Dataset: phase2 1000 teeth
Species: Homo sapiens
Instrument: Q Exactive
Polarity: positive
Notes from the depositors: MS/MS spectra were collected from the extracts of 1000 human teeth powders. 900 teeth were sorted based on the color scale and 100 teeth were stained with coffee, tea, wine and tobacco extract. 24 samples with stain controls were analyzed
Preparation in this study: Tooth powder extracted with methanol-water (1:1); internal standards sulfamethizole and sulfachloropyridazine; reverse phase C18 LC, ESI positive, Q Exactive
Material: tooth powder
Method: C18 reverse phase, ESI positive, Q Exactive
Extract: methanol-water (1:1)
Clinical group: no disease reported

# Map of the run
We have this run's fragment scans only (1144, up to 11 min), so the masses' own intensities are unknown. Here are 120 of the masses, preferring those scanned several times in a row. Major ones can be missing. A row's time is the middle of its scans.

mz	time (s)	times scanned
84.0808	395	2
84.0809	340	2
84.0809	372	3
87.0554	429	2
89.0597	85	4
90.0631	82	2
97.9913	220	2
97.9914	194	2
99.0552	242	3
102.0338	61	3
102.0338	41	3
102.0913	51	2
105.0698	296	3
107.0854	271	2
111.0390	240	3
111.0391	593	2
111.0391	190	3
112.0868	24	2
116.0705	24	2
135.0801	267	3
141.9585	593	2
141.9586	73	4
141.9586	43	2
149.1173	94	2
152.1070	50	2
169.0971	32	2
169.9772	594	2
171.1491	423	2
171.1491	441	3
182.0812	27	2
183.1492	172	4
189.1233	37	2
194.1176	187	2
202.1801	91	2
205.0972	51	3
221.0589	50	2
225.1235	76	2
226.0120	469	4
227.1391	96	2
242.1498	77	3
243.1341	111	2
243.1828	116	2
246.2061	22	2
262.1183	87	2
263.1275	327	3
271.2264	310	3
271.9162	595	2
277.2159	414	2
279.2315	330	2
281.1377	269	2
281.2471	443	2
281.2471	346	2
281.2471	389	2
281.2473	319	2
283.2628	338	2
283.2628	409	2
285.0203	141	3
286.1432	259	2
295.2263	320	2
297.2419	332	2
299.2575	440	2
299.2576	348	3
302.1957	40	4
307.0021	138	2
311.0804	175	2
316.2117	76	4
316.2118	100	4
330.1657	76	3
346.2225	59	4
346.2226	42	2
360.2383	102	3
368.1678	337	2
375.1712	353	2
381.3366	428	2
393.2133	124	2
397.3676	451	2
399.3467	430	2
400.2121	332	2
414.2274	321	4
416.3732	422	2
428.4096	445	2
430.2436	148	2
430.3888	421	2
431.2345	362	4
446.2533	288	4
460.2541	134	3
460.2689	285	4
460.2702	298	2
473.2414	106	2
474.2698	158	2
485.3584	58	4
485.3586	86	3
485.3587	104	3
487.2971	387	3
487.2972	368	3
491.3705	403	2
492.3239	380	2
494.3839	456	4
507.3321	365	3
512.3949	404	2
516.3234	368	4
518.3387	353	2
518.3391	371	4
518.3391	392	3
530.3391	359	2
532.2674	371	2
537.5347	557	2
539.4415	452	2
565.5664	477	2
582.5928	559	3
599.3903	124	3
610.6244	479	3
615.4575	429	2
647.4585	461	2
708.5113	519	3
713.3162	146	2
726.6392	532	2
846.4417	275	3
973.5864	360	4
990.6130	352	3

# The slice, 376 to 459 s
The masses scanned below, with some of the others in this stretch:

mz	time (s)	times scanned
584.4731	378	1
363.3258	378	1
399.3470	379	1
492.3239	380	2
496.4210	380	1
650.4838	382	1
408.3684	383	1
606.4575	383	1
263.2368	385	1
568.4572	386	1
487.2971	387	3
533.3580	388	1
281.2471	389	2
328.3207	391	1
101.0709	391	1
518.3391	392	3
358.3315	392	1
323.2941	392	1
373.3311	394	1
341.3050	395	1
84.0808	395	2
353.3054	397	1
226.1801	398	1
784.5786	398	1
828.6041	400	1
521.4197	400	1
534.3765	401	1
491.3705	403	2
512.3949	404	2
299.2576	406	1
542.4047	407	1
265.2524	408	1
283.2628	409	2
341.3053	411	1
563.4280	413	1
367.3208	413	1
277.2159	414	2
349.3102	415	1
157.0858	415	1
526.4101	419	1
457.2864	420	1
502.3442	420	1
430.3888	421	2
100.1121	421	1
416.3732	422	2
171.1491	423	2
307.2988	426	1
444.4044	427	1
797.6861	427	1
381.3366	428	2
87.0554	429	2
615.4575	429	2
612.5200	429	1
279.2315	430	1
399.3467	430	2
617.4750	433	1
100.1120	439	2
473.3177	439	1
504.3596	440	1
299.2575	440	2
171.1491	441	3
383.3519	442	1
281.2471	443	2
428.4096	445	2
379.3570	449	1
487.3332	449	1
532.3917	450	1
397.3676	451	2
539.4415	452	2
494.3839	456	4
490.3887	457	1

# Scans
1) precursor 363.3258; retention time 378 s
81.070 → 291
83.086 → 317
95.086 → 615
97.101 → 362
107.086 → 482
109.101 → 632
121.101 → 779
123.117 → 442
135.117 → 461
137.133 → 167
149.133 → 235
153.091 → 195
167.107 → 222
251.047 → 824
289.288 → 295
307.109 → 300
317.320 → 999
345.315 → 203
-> Composition C24H43O2+; not identified further.
Peak formulas, by exact mass:
  345.315 C24H41O+ (loss of H2O)
  317.320 C23H41+ (loss of CH2O2)
  289.288 C21H37+ (loss of C3H6O2)
  167.107 C10H15O2+
  153.091 C9H13O2+
  149.133 C11H17+
  137.133 C10H17+
  135.117 C10H15+
  123.117 C9H15+
  121.101 C9H13+
  109.101 C8H13+
  107.086 C8H11+
  97.101 C7H13+
  95.086 C7H11+
  83.086 C6H11+
  81.070 C6H9+

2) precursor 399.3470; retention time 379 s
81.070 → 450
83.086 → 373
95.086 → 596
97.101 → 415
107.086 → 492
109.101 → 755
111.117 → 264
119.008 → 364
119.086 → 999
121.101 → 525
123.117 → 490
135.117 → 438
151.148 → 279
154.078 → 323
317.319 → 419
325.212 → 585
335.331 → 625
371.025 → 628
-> Likely formula C24H46O4 ([M+H]+, ion C24H47O4+).
Peak formulas, by exact mass:
  335.331 C23H43O+ (loss of CH2O2 + H2O)
  317.319 C23H41+
  151.148 C11H19+
  135.117 C10H15+
  123.117 C9H15+
  121.101 C9H13+
  119.086 C9H11+
  111.117 C8H15+
  109.101 C8H13+
  107.086 C8H11+
  97.101 C7H13+
  95.086 C7H11+
  83.086 C6H11+
  81.070 C6H9+

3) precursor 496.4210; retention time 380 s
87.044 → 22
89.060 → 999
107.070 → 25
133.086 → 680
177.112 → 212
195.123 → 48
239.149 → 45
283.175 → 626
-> Likely formula C26H54O7 ([M+NH4]+, ion C26H58NO7+).
Peak formulas, by exact mass:
  283.175 C12H27O7+
  239.149 C10H23O6+
  195.123 C8H19O5+

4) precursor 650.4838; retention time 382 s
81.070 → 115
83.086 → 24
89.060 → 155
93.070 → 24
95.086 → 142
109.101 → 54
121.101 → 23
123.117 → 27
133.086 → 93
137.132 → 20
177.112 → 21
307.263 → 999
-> Likely formula C34H64O10 ([M+NH4]+, ion C34H68NO10+).
Candidates for C34H64O10 [M+NH4]+, with the chance of each:
  CCCCCC=CCC=CCCCCCCCC(=O)OCCOCCOCCOCCOCCOCCOCCOCCO (in silico) (0.19)
  something else (0.81)
Peak formulas, by exact mass:
  307.263 C20H35O2+
  109.101 C8H13+
  95.086 C7H11+
  81.070 C6H9+

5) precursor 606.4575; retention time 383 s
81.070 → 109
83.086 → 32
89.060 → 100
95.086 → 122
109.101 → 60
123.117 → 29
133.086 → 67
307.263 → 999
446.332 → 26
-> Likely formula C32H60O9 ([M+NH4]+, ion C32H64NO9+).
Candidates for C32H60O9 [M+NH4]+, with the chance of each:
  CCCCCC=CCC=CCCCCCCCC(=O)OCCOCCOCCOCCOCCOCCOCCO (in silico) (0.18)
  something else (0.82)
Peak formulas, by exact mass:
  307.263 C20H35O2+
  109.101 C8H13+
  95.086 C7H11+
  81.070 C6H9+

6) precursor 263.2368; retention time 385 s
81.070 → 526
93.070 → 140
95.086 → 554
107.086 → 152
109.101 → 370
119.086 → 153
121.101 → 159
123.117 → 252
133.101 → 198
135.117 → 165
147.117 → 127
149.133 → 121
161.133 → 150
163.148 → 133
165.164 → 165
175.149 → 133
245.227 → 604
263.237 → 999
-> Composition C18H31O+; not identified further.
Peak formulas, by exact mass:
  263.237 C18H31O+ (precursor)
  245.227 C18H29+ (loss of H2O)
  175.149 C13H19+ (loss of C5H12O)
  165.164 C12H21+ (loss of C6H10O)
  163.148 C12H19+
  161.133 C12H17+
  149.133 C11H17+
  147.117 C11H15+
  135.117 C10H15+
  133.101 C10H13+
  123.117 C9H15+
  121.101 C9H13+
  119.086 C9H11+
  109.101 C8H13+
  107.086 C8H11+
  95.086 C7H11+
  93.070 C7H9+
  81.070 C6H9+

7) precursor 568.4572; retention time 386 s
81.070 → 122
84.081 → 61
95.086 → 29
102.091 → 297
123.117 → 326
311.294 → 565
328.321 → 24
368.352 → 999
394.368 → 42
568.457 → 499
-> Composition C33H62NO6+; not identified further. Class: Fatty Acyls.
Peak formulas, by exact mass:
  568.457 C33H62NO6+ (precursor)
  394.368 C25H48NO2+
  368.352 C23H46NO2+
  311.294 C20H39O2+
  123.117 C9H15+
  102.091 C5H12NO+
  84.081 C5H10N+
  81.070 C6H9+

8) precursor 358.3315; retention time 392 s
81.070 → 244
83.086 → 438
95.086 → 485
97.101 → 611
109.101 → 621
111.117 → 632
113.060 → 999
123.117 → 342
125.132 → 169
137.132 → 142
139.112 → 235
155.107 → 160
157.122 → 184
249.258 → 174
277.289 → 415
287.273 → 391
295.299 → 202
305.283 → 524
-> Likely formula C21H40O3 ([M+NH4]+, ion C21H44NO3+).
Peak formulas, by exact mass:
  305.283 C21H37O+ (loss of 2 H2O + NH3)
  295.299 C20H39O+ (loss of CH5NO2)
  287.273 C21H35+
  277.289 C20H37+
  249.258 C18H33+
  157.122 C9H17O2+
  155.107 C9H15O2+
  139.112 C9H15O+
  137.132 C10H17+
  125.132 C9H17+
  123.117 C9H15+
  113.060 C6H9O2+
  111.117 C8H15+
  109.101 C8H13+
  97.101 C7H13+
  95.086 C7H11+
  83.086 C6H11+
  81.070 C6H9+

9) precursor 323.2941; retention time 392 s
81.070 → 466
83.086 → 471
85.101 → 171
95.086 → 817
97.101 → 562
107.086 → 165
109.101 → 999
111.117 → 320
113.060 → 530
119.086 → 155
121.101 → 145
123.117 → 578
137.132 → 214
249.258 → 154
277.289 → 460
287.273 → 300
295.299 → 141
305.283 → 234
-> Appears at about the same time as scan 8, and together they fit one molecule, C21H40O3, as [M+NH4]+ there and [M+H-H2O]+ here. That would make the ion C21H39O2+.
Peak formulas, by exact mass:
  305.283 C21H37O+ (loss of H2O)
  295.299 C20H39O+ (loss of CO)
  287.273 C21H35+ (loss of 2 H2O)
  277.289 C20H37+ (loss of CH2O2)
  249.258 C18H33+ (loss of C3H6O2)
  137.132 C10H17+
  123.117 C9H15+
  121.101 C9H13+
  119.086 C9H11+
  113.060 C6H9O2+
  111.117 C8H15+
  109.101 C8H13+
  107.086 C8H11+
  97.101 C7H13+
  95.086 C7H11+
  85.101 C6H13+
  83.086 C6H11+
  81.070 C6H9+

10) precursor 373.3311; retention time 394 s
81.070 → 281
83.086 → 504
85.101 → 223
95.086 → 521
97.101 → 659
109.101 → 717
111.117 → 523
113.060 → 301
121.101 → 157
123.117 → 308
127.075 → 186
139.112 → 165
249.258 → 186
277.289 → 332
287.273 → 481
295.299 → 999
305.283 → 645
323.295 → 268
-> Likely formula C22H44O4 ([M+H]+, ion C22H45O4+).
Peak formulas, by exact mass:
  323.295 C21H39O2+
  305.283 C21H37O+
  295.299 C20H39O+ (loss of C2H6O3)
  287.273 C21H35+
  277.289 C20H37+
  139.112 C9H15O+
  127.075 C7H11O2+
  123.117 C9H15+
  121.101 C9H13+
  113.060 C6H9O2+
  111.117 C8H15+
  109.101 C8H13+
  97.101 C7H13+
  95.086 C7H11+
  85.101 C6H13+
  83.086 C6H11+
  81.070 C6H9+

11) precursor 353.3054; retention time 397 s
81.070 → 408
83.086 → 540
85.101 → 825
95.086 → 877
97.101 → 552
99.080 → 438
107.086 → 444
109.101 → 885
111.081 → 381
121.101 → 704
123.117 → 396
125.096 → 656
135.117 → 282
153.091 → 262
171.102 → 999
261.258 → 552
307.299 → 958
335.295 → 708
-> Composition C22H41O3+; not identified further.
Peak formulas, by exact mass:
  335.295 C22H39O2+ (loss of H2O)
  307.299 C21H39O+ (loss of CH2O2)
  261.258 C19H33+ (loss of C3H8O3)
  171.102 C9H15O3+
  153.091 C9H13O2+
  135.117 C10H15+
  125.096 C8H13O+
  123.117 C9H15+
  121.101 C9H13+
  111.081 C7H11O+
  109.101 C8H13+
  107.086 C8H11+
  99.080 C6H11O+
  97.101 C7H13+
  95.086 C7H11+
  85.101 C6H13+
  83.086 C6H11+
  81.070 C6H9+

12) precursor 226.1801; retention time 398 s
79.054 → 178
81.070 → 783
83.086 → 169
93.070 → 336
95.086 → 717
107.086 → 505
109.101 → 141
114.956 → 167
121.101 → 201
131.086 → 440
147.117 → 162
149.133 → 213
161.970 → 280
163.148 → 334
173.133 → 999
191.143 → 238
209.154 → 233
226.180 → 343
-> Level 3: related to the [M+H-H2O]+ ion of Brassylic acid, O=C(O)CCCCCCCCCCCC(=O)O, with +HN -O (-0.9840 Da). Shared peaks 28, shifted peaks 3. Ion formula C13H24NO2+. Treat the relationship as a lead only.
Peak formulas, by exact mass:
  226.180 C13H24NO2+ (precursor)
  209.154 C13H21O2+ (loss of NH3)
  191.143 C13H19O+ (loss of H2O + NH3)
  173.133 C13H17+ (loss of 2 H2O + NH3)
  163.148 C12H19+ (loss of CH5NO2)
  149.133 C11H17+ (loss of C2H7NO2)
  147.117 C11H15+
  131.086 C10H11+
  121.101 C9H13+
  109.101 C8H13+
  107.086 C8H11+
  95.086 C7H11+
  93.070 C7H9+
  83.086 C6H11+
  81.070 C6H9+
  79.054 C6H7+

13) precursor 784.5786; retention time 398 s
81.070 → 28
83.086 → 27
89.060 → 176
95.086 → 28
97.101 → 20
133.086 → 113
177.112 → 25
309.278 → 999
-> Likely formula C40H78O13 ([M+NH4]+, ion C40H82NO13+).
Candidates for C40H78O13 [M+NH4]+, with the chance of each:
  CCCCCCCCC=CCCCCCCCC(=O)OCCOCCOCCOCCOCCOCCOCCOCCOCCOCCOCCO (in silico) (0.20)
  something else (0.80)
Peak formulas, by exact mass:
  309.278 C20H37O2+
  133.086 C6H13O3+
  89.060 C4H9O2+

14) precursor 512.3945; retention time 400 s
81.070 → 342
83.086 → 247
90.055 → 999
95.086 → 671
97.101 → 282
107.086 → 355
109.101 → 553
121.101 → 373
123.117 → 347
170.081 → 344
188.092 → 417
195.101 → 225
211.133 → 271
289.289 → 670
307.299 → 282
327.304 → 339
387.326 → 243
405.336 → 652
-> Tentative composition C29H54NO6+.
Peak formulas, by exact mass:
  405.336 C26H45O3+
  387.326 C26H43O2+
  307.299 C21H39O+
  289.289 C21H37+
  211.133 C12H19O3+
  195.101 C11H15O3+
  188.092 C8H14NO4+
  170.081 C8H12NO3+
  123.117 C9H15+
  121.101 C9H13+
  109.101 C8H13+
  107.086 C8H11+
  97.101 C7H13+
  95.086 C7H11+
  90.055 C3H8NO2+
  83.086 C6H11+
  81.070 C6H9+

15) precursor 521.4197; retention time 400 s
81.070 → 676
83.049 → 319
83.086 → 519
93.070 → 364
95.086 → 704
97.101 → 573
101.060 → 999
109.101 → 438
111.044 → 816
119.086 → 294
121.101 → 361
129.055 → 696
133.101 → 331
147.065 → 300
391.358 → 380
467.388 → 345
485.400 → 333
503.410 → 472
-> Likely formula C32H56O5 ([M+H]+, ion C32H57O5+).
Peak formulas, by exact mass:
  503.410 C32H55O4+ (loss of H2O)
  485.400 C32H53O3+ (loss of 2 H2O)
  467.388 C32H51O2+ (loss of 3 H2O)
  391.358 C26H47O2+
  147.065 C6H11O4+
  133.101 C10H13+
  129.055 C6H9O3+
  121.101 C9H13+
  119.086 C9H11+
  111.044 C6H7O2+
  109.101 C8H13+
  101.060 C5H9O2+
  97.101 C7H13+
  95.086 C7H11+
  93.070 C7H9+
  83.086 C6H11+
  83.049 C5H7O+
  81.070 C6H9+

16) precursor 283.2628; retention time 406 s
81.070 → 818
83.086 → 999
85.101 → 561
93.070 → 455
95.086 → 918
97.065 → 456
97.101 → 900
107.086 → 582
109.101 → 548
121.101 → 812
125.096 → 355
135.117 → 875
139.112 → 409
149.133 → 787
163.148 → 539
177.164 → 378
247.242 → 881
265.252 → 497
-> Composition C18H35O2+; not identified further.
Peak formulas, by exact mass:
  265.252 C18H33O+ (loss of H2O)
  247.242 C18H31+ (loss of 2 H2O)
  149.133 C11H17+
  139.112 C9H15O+
  135.117 C10H15+
  125.096 C8H13O+
  121.101 C9H13+
  109.101 C8H13+
  107.086 C8H11+
  97.101 C7H13+
  97.065 C6H9O+
  95.086 C7H11+
  93.070 C7H9+
  85.101 C6H13+
  83.086 C6H11+
  81.070 C6H9+

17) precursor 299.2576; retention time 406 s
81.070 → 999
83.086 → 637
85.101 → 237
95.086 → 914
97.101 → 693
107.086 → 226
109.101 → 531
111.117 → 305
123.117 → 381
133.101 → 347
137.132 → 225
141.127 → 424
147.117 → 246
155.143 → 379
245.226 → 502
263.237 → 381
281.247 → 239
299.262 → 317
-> Level 3: related to FA 18:2, with +H2O (+18.0106 Da). 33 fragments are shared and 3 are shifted. Ion formula C18H35O3+. Reads as water added: a hydrated form, or a less dehydrated ion of the same compound. Treat the relationship as a lead only.
Peak formulas, by exact mass:
  299.262 C18H35O3+ (precursor)
  281.247 C18H33O2+ (loss of H2O)
  263.237 C18H31O+ (loss of 2 H2O)
  245.226 C18H29+ (loss of 3 H2O)
  155.143 C10H19O+
  147.117 C11H15+
  141.127 C9H17O+
  137.132 C10H17+
  133.101 C10H13+
  123.117 C9H15+
  111.117 C8H15+
  109.101 C8H13+
  107.086 C8H11+
  97.101 C7H13+
  95.086 C7H11+
  85.101 C6H13+
  83.086 C6H11+
  81.070 C6H9+

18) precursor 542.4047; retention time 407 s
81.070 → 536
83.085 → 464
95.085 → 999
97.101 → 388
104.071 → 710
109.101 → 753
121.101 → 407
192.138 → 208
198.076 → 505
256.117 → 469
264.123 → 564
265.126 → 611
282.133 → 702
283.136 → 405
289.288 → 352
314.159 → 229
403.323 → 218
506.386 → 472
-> Tentative composition C30H56NO7+.
Peak formulas, by exact mass:
  506.386 C30H52NO5+ (loss of 2 H2O)
  282.133 C14H20NO5+
  264.123 C14H18NO4+
  256.117 C12H18NO5+
  198.076 C9H12NO4+
  192.138 C12H18NO+
  121.101 C9H13+
  109.101 C8H13+
  104.071 C4H10NO2+
  97.101 C7H13+
  95.085 C7H11+
  83.085 C6H11+
  81.070 C6H9+

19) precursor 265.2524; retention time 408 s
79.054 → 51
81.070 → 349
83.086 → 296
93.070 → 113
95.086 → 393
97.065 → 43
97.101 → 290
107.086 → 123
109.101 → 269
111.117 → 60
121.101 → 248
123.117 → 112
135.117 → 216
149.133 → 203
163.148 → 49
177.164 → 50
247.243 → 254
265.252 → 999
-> Composition C18H33O+; not identified further.
Peak formulas, by exact mass:
  265.252 C18H33O+ (precursor)
  247.243 C18H31+ (loss of H2O)
  177.164 C13H21+ (loss of C5H12O)
  163.148 C12H19+
  149.133 C11H17+
  135.117 C10H15+
  123.117 C9H15+
  121.101 C9H13+
  111.117 C8H15+
  109.101 C8H13+
  107.086 C8H11+
  97.101 C7H13+
  97.065 C6H9O+
  95.086 C7H11+
  93.070 C7H9+
  83.086 C6H11+
  81.070 C6H9+
  79.054 C6H7+

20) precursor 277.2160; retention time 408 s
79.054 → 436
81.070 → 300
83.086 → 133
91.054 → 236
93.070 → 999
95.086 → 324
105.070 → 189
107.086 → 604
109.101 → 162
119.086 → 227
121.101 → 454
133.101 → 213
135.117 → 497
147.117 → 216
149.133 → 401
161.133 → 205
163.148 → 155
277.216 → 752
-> Composition C18H29O2+; not identified further.
Peak formulas, by exact mass:
  277.216 C18H29O2+ (precursor)
  163.148 C12H19+
  161.133 C12H17+
  149.133 C11H17+
  147.117 C11H15+
  135.117 C10H15+
  133.101 C10H13+
  121.101 C9H13+
  119.086 C9H11+
  109.101 C8H13+
  107.086 C8H11+
  105.070 C8H9+
  95.086 C7H11+
  93.070 C7H9+
  91.054 C7H7+
  83.086 C6H11+
  81.070 C6H9+
  79.054 C6H7+

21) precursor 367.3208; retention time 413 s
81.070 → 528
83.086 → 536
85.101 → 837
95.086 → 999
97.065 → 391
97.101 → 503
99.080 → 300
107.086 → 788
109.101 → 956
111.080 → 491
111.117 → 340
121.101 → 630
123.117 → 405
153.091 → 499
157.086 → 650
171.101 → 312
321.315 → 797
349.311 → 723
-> Composition C23H43O3+; not identified further.
Peak formulas, by exact mass:
  349.311 C23H41O2+ (loss of H2O)
  321.315 C22H41O+ (loss of CH2O2)
  171.101 C9H15O3+
  157.086 C8H13O3+
  153.091 C9H13O2+
  123.117 C9H15+
  121.101 C9H13+
  111.117 C8H15+
  111.080 C7H11O+
  109.101 C8H13+
  107.086 C8H11+
  99.080 C6H11O+
  97.101 C7H13+
  97.065 C6H9O+
  95.086 C7H11+
  85.101 C6H13+
  83.086 C6H11+
  81.070 C6H9+

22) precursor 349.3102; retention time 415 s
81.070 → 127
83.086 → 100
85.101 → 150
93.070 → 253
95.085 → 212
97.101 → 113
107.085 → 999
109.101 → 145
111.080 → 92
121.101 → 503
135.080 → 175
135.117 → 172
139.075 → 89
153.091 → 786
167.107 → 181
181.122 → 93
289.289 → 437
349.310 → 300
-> Composition C23H41O2+; not identified further.
Peak formulas, by exact mass:
  349.310 C23H41O2+ (precursor)
  289.289 C21H37+ (loss of C2H4O2)
  181.122 C11H17O2+
  167.107 C10H15O2+
  153.091 C9H13O2+
  139.075 C8H11O2+
  135.117 C10H15+
  135.080 C9H11O+
  121.101 C9H13+
  111.080 C7H11O+
  109.101 C8H13+
  107.085 C8H11+
  97.101 C7H13+
  95.085 C7H11+
  93.070 C7H9+
  85.101 C6H13+
  83.086 C6H11+
  81.070 C6H9+

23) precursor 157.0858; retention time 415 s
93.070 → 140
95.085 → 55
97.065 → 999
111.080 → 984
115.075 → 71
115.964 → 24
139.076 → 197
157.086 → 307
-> Composition C8H13O3+; not identified further. Class: Lactones.
Peak formulas, by exact mass:
  157.086 C8H13O3+ (precursor)
  139.076 C8H11O2+ (loss of H2O)
  115.075 C6H11O2+ (loss of C2H2O)
  111.080 C7H11O+ (loss of CH2O2)
  97.065 C6H9O+ (loss of C2H4O2)
  95.085 C7H11+ (loss of CH2O3)
  93.070 C7H9+ (loss of CH2O2 + H2O)

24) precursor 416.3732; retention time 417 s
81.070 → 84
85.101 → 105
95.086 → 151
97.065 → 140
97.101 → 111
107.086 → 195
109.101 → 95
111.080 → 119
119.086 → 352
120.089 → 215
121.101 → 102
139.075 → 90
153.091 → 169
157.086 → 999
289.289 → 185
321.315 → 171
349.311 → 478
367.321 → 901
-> Likely formula C24H46O4 ([M+NH4]+, ion C24H50NO4+).
Peak formulas, by exact mass:
  367.321 C23H43O3+
  349.311 C23H41O2+
  321.315 C22H41O+
  289.289 C21H37+
  157.086 C8H13O3+
  153.091 C9H13O2+
  139.075 C8H11O2+
  121.101 C9H13+
  119.086 C9H11+
  111.080 C7H11O+
  109.101 C8H13+
  107.086 C8H11+
  97.101 C7H13+
  97.065 C6H9O+
  95.086 C7H11+
  85.101 C6H13+
  81.070 C6H9+

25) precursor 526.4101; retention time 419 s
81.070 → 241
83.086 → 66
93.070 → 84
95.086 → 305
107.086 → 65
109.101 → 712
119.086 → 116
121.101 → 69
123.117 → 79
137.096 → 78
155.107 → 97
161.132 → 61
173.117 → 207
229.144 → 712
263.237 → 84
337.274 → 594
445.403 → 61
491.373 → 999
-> Composition C30H56NO6+; not identified further.
Peak formulas, by exact mass:
  491.373 C30H51O5+ (loss of H2O + NH3)
  337.274 C21H37O3+
  263.237 C18H31O+
  229.144 C12H21O4+
  173.117 C9H17O3+
  161.132 C12H17+
  155.107 C9H15O2+
  137.096 C9H13O+
  123.117 C9H15+
  121.101 C9H13+
  119.086 C9H11+
  109.101 C8H13+
  107.086 C8H11+
  95.086 C7H11+
  93.070 C7H9+
  83.086 C6H11+
  81.070 C6H9+

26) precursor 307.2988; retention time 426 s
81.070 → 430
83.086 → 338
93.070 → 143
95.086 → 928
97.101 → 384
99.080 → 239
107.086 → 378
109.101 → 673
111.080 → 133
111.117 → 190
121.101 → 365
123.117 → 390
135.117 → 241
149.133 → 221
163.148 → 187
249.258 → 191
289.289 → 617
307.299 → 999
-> Composition C21H39O+; not identified further.
Peak formulas, by exact mass:
  307.299 C21H39O+ (precursor)
  289.289 C21H37+ (loss of H2O)
  249.258 C18H33+ (loss of C3H6O)
  163.148 C12H19+
  149.133 C11H17+
  135.117 C10H15+
  123.117 C9H15+
  121.101 C9H13+
  111.117 C8H15+
  111.080 C7H11O+
  109.101 C8H13+
  107.086 C8H11+
  99.080 C6H11O+
  97.101 C7H13+
  95.086 C7H11+
  93.070 C7H9+
  83.086 C6H11+
  81.070 C6H9+

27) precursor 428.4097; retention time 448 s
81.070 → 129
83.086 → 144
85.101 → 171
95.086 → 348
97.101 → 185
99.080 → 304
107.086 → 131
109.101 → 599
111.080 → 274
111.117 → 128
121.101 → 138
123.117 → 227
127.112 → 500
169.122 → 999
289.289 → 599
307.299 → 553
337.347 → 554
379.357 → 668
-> Likely formula C26H50O3 ([M+NH4]+, ion C26H54NO3+).
Peak formulas, by exact mass:
  379.357 C25H47O2+
  337.347 C23H45O+ (loss of C3H9NO2)
  169.122 C10H17O2+
  127.112 C8H15O+
  123.117 C9H15+
  121.101 C9H13+
  111.117 C8H15+
  111.080 C7H11O+
  109.101 C8H13+
  107.086 C8H11+
  99.080 C6H11O+
  97.101 C7H13+
  95.086 C7H11+
  85.101 C6H13+
  83.086 C6H11+
  81.070 C6H9+

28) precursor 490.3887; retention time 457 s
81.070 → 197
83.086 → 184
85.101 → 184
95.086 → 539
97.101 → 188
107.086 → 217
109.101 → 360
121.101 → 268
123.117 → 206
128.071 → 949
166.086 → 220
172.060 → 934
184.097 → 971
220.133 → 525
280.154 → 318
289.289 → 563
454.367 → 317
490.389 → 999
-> Composition C30H52NO4+; not identified further.
Peak formulas, by exact mass:
  490.389 C30H52NO4+ (precursor)
  454.367 C30H48NO2+ (loss of 2 H2O)
  289.289 C21H37+
  280.154 C15H22NO4+
  220.133 C13H18NO2+
  184.097 C9H14NO3+
  172.060 C7H10NO4+
  166.086 C9H12NO2+
  128.071 C6H10NO2+
  123.117 C9H15+
  121.101 C9H13+
  109.101 C8H13+
  107.086 C8H11+
  97.101 C7H13+
  95.086 C7H11+
  85.101 C6H13+
  83.086 C6H11+
  81.070 C6H9+

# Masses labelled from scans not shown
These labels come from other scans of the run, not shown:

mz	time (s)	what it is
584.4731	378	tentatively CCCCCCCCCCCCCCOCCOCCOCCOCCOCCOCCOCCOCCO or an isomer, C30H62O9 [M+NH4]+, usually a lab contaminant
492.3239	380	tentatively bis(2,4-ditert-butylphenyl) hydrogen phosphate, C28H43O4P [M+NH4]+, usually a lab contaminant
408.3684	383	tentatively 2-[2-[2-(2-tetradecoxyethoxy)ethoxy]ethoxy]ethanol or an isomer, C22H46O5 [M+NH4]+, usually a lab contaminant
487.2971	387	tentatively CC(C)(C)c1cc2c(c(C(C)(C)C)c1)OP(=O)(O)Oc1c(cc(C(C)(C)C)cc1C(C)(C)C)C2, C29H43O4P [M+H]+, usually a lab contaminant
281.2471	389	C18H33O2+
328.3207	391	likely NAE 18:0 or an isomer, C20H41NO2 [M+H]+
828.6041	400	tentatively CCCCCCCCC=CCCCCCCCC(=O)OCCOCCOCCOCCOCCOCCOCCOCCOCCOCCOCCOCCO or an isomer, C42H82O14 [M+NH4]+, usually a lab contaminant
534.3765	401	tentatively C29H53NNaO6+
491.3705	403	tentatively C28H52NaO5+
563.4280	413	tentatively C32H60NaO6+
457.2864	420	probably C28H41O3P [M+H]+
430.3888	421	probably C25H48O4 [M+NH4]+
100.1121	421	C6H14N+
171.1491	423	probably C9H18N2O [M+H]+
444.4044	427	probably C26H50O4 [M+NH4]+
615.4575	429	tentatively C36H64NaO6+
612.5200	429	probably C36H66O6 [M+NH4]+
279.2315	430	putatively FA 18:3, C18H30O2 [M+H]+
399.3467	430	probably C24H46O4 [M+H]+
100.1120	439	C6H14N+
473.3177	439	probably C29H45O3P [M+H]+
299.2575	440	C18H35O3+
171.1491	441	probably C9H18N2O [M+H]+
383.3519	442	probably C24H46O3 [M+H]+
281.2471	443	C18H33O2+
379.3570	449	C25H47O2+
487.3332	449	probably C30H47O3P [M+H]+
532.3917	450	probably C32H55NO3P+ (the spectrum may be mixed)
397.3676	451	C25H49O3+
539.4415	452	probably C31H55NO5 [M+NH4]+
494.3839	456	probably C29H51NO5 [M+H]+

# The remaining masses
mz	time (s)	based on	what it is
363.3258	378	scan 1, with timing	probably [M+H-2H2O]+ of the molecule that gives 399.3470 (C24H46O4)
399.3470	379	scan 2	probably C24H46O4 [M+H]+
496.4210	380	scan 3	probably C26H54O7 [M+NH4]+, in a PEG-type series, so probably a contaminant
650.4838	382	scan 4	probably C34H64O10 [M+NH4]+
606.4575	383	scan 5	probably C32H60O9 [M+NH4]+
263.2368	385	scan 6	C18H31O+
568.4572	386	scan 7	C33H62NO6+
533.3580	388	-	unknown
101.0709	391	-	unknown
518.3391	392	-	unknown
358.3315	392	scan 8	probably C21H40O3 [M+NH4]+
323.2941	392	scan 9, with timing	probably [M+H-H2O]+ of the molecule that gives 358.3315 (C21H40O3)
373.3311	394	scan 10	probably C22H44O4 [M+H]+
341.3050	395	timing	probably [M+H]+ of the molecule that gives 358.3315 (C21H40O3)
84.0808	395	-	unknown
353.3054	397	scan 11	C22H41O3+
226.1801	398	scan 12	C13H24NO2+
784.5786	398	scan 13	probably C40H78O13 [M+NH4]+
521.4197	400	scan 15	probably C32H56O5 [M+H]+
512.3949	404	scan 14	tentatively C29H54NO6+
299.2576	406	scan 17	C18H35O3+
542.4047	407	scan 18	tentatively C30H56NO7+
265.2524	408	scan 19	C18H33O+
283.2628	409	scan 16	C18H35O2+
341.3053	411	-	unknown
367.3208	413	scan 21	C23H43O3+
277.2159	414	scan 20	C18H29O2+
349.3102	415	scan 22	C23H41O2+
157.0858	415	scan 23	C8H13O3+
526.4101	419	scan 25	C30H56NO6+
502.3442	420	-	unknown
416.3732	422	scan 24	probably C24H46O4 [M+NH4]+
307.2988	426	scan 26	C21H39O+
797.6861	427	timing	probably [2M+H]+ of the molecule that gives 399.3467 (C24H46O4)
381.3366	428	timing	probably [M+H-H2O]+ of the molecule that gives 399.3467 (C24H46O4)
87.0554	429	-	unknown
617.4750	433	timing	probably [M+Na]+ of the molecule that gives 612.5200 (C36H66O6)
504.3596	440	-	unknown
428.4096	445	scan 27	probably C26H50O3 [M+NH4]+
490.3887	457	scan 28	C30H52NO4+

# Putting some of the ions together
- At 379 s, 2 masses probably come from one molecule, C24H46O4: 399.3470 [M+H]+ and 363.3258 [M+H-2H2O]+.
- At 392 s, 3 masses probably come from one molecule, C21H40O3: 358.3315 [M+NH4]+, 341.3050 [M+H]+ and 323.2941 [M+H-H2O]+.
- At 429 s, 2 masses probably come from one molecule, C36H66O6: 612.5200 [M+NH4]+ and 617.4750 [M+Na]+.
- At 430 s, 3 masses probably come from one molecule, C24H46O4: 399.3467 [M+H]+, 381.3366 [M+H-H2O]+ and 797.6861 [2M+H]+.